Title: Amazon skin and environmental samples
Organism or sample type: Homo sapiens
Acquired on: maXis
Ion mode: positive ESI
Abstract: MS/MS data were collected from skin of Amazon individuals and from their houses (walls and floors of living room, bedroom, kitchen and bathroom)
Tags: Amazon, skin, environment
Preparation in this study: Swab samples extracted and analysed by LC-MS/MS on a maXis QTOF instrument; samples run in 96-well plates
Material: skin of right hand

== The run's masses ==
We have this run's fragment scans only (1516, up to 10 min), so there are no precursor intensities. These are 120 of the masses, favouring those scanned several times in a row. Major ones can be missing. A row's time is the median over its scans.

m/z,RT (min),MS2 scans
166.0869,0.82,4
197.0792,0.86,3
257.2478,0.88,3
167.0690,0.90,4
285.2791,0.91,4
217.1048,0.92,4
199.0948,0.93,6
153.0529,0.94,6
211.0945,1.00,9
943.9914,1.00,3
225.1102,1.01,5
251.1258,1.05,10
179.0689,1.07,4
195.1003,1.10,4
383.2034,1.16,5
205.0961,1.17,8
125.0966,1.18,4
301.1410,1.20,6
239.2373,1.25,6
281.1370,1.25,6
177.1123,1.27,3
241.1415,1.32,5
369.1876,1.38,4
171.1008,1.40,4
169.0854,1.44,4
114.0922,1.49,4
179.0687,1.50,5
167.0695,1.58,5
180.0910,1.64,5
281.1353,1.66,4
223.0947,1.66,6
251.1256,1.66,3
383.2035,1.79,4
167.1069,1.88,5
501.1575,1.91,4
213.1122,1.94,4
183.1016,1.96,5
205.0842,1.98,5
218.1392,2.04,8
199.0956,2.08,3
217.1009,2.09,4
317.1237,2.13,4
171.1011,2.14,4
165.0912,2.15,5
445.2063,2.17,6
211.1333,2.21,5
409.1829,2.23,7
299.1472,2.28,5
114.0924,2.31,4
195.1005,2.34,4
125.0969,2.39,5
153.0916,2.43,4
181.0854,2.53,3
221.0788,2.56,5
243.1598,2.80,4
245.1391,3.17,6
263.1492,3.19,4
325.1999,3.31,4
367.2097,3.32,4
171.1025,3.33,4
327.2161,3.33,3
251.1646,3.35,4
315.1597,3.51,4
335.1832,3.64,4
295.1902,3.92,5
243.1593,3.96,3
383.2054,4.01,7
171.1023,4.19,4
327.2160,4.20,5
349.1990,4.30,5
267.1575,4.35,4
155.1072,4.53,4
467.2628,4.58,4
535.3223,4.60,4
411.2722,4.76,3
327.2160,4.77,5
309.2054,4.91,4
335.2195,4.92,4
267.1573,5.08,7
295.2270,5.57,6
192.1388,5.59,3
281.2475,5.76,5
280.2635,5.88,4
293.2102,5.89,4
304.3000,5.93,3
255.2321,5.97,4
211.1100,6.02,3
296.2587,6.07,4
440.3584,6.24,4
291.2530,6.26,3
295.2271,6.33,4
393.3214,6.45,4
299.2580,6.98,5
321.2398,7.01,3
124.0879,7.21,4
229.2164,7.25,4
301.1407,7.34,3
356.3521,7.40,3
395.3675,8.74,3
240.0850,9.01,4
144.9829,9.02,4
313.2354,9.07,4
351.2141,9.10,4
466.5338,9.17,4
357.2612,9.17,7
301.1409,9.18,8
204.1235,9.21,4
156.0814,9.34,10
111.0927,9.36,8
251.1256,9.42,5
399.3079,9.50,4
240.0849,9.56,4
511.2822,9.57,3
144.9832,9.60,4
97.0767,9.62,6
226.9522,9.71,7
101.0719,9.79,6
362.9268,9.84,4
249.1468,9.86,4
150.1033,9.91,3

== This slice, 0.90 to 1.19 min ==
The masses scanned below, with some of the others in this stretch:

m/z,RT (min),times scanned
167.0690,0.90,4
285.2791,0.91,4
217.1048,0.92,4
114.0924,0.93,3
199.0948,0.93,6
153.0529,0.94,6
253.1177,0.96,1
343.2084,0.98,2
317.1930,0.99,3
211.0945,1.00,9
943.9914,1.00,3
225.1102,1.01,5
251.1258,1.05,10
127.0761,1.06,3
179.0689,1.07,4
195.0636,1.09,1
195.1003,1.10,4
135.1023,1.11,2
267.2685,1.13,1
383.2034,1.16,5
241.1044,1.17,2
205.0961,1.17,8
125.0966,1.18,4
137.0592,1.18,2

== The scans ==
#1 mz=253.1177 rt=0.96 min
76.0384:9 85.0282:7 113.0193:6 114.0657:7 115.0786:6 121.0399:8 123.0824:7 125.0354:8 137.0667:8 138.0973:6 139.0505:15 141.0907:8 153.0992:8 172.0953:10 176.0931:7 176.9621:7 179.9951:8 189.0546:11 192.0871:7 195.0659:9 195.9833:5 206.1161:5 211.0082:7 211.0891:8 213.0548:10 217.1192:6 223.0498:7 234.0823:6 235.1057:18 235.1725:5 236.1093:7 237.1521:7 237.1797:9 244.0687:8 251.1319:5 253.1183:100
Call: Mass differences fit H2O to 235.1057. Low-mass fragments fit 114.0657 C4H8N3O+, 85.0282 C4H5O2+, 76.0384 C2H6NO2+.

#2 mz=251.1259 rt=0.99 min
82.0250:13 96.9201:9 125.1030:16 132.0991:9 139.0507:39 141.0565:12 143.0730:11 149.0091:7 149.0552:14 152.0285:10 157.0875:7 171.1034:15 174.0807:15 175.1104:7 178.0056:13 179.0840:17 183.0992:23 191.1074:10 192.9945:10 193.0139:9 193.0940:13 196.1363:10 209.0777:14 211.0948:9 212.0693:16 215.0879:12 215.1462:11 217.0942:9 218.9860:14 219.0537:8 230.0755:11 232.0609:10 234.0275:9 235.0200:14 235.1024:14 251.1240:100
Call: Best ion formula, uncertain: C12H20NaO4+.

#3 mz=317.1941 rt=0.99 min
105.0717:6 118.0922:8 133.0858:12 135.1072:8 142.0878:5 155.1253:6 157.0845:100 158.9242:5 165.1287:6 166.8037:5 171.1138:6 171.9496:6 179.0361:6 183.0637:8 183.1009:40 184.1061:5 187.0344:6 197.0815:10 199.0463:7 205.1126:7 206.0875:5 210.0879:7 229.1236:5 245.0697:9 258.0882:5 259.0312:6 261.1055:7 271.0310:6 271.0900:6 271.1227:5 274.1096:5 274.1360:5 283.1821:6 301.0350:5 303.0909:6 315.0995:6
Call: Unknown.

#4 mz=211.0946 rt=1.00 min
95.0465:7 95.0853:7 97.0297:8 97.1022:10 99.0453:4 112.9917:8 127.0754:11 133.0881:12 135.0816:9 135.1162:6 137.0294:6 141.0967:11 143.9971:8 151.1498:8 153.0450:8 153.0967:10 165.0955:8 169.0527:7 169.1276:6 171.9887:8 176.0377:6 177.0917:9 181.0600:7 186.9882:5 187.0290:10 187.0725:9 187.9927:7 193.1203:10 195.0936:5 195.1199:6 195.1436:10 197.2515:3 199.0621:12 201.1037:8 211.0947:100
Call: Best ion formula, uncertain: C9H16NaO4+. A better scan would help confirm this.

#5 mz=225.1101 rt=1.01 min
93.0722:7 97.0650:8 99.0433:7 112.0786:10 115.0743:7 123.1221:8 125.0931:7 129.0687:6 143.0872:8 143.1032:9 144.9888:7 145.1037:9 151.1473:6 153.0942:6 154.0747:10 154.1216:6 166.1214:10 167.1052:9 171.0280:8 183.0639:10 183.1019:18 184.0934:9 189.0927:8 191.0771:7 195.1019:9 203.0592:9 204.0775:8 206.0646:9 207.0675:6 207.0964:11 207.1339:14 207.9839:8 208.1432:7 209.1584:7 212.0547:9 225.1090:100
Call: Best ion formula, uncertain: C10H18NaO4+. This spectrum alone may not be enough to confirm it.

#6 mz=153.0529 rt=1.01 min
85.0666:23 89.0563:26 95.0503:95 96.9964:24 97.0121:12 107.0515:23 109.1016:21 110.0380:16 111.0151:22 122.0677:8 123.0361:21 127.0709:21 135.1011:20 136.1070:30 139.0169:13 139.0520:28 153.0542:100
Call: No annotation.

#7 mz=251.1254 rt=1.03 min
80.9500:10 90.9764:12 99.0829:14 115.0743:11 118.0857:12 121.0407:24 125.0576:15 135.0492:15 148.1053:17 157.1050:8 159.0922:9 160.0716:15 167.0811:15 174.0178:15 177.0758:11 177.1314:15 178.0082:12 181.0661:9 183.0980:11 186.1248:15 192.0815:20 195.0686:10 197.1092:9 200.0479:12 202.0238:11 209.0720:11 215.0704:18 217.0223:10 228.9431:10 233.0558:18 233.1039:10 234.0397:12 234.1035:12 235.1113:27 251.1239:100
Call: Best ion formula, uncertain: C12H20NaO4+. A better scan would help confirm this. Some main peaks are unassigned, so the spectrum may be mixed.

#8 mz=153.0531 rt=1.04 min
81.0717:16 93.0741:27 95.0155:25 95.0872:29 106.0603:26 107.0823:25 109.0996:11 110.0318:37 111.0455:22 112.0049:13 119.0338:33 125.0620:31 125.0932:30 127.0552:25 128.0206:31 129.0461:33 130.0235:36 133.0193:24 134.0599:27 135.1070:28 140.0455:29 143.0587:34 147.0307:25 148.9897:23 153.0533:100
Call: Best ion formula, uncertain: C6H10NaO3+. A better scan would help confirm this. Some main peaks are unassigned, so the spectrum may be mixed.

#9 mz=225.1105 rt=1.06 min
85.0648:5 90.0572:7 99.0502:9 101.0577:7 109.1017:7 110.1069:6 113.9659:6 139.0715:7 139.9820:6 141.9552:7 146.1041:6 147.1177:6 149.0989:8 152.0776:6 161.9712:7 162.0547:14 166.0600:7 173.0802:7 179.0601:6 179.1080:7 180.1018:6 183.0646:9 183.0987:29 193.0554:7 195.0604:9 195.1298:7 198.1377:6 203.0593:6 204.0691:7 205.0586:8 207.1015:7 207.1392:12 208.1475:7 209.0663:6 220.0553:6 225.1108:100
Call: Mass differences fit C2H2O to 183.0987. Low-mass fragments fit 109.1017 C8H13+.

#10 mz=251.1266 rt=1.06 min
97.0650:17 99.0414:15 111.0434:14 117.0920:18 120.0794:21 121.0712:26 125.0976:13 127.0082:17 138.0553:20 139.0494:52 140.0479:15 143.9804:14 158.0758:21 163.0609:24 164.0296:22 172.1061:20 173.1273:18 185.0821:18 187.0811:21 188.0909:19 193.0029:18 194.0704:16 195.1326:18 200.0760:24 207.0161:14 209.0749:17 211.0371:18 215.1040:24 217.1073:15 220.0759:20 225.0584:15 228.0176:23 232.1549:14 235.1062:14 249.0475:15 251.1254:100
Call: Mass differences fit 2 H2O to 215.1040. Low-mass fragments fit 117.0920 C6H13O2+.

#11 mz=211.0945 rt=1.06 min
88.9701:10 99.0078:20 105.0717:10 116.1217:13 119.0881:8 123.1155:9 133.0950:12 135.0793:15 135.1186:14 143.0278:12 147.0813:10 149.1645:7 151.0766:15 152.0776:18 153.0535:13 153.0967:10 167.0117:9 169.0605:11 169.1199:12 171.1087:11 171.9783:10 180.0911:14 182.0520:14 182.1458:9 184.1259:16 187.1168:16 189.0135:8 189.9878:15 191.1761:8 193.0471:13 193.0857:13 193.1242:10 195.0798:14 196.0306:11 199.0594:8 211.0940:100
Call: Best ion formula, uncertain: C9H16NaO4+. Some main peaks are unassigned, so the spectrum may be mixed.

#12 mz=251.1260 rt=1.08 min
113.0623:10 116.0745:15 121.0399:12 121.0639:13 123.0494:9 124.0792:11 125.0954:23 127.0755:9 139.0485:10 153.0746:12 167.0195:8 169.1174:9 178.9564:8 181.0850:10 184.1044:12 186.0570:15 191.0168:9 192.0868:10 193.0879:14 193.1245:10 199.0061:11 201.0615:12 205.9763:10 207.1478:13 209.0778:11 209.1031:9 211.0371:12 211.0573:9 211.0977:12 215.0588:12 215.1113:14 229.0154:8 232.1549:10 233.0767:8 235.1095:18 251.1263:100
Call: Best ion formula, uncertain: C12H20NaO4+.

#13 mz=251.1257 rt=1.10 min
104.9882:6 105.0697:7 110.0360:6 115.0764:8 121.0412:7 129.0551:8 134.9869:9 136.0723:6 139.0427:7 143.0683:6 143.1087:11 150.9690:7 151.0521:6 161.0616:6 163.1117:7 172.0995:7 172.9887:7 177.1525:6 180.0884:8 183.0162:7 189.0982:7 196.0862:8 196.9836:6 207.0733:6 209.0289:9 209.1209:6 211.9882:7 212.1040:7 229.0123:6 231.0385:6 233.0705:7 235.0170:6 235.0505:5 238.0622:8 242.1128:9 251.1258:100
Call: Best ion formula, uncertain: C12H20NaO4+. A better scan would help confirm this.

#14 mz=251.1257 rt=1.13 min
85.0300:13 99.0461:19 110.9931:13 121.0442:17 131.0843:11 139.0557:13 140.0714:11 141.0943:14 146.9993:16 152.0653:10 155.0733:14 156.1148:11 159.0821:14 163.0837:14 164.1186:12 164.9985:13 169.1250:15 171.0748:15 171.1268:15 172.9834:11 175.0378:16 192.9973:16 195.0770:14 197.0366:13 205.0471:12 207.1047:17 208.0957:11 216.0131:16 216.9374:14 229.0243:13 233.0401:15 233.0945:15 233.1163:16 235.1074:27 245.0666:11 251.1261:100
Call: Best ion formula, uncertain: C12H20NaO4+. A better scan would help confirm this. Some main peaks are unassigned, so the spectrum may be mixed.

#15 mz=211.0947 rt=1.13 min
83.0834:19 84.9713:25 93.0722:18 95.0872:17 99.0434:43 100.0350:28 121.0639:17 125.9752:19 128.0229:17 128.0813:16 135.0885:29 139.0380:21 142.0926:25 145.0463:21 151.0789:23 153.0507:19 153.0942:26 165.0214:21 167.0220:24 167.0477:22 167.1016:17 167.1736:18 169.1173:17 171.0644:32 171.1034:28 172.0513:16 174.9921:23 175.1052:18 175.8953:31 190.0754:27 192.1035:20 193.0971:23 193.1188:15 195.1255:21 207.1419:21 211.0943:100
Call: Best ion formula, uncertain: C9H16NaO4+. Some main peaks are unassigned, so the spectrum may be mixed.

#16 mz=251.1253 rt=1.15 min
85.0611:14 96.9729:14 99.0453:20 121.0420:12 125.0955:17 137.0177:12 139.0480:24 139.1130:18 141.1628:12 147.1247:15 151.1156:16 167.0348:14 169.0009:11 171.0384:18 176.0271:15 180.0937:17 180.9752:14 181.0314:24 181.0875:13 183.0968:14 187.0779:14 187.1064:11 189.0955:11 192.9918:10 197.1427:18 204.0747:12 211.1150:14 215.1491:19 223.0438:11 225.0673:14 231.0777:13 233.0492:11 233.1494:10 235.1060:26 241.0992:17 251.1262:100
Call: Best ion formula, uncertain: C12H20NaO4+. A better scan would help confirm this. Some main peaks are unassigned, so the spectrum may be mixed.

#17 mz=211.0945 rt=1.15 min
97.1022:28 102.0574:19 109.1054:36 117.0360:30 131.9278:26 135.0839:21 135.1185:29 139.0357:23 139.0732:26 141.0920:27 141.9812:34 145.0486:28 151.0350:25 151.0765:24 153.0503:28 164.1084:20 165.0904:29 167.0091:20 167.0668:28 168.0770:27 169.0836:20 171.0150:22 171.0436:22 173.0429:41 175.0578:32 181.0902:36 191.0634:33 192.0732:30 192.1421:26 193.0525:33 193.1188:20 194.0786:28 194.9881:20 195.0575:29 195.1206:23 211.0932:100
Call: Best ion formula, uncertain: C9H16NaO4+. A better scan would help confirm this. Some main peaks are unassigned, so the spectrum may be mixed.

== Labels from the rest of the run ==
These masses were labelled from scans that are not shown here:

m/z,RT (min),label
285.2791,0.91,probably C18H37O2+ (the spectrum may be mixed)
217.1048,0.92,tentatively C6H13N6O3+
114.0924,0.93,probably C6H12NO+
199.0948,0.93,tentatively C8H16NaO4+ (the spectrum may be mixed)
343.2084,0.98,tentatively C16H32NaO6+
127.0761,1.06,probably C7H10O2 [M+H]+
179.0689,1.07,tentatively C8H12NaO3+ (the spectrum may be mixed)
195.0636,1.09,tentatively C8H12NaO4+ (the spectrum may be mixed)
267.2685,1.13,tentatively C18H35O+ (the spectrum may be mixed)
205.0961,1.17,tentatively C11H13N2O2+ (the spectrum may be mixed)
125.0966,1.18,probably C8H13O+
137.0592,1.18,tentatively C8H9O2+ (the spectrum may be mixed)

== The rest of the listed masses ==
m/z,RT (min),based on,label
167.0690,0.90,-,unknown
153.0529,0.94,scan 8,tentatively C6H10NaO3+ (the spectrum may be mixed)
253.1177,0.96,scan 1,unknown
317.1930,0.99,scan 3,unknown
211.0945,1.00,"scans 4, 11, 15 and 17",tentatively C9H16NaO4+
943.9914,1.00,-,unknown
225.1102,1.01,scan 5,tentatively C10H18NaO4+
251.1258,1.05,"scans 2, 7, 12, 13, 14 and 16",tentatively C12H20NaO4+
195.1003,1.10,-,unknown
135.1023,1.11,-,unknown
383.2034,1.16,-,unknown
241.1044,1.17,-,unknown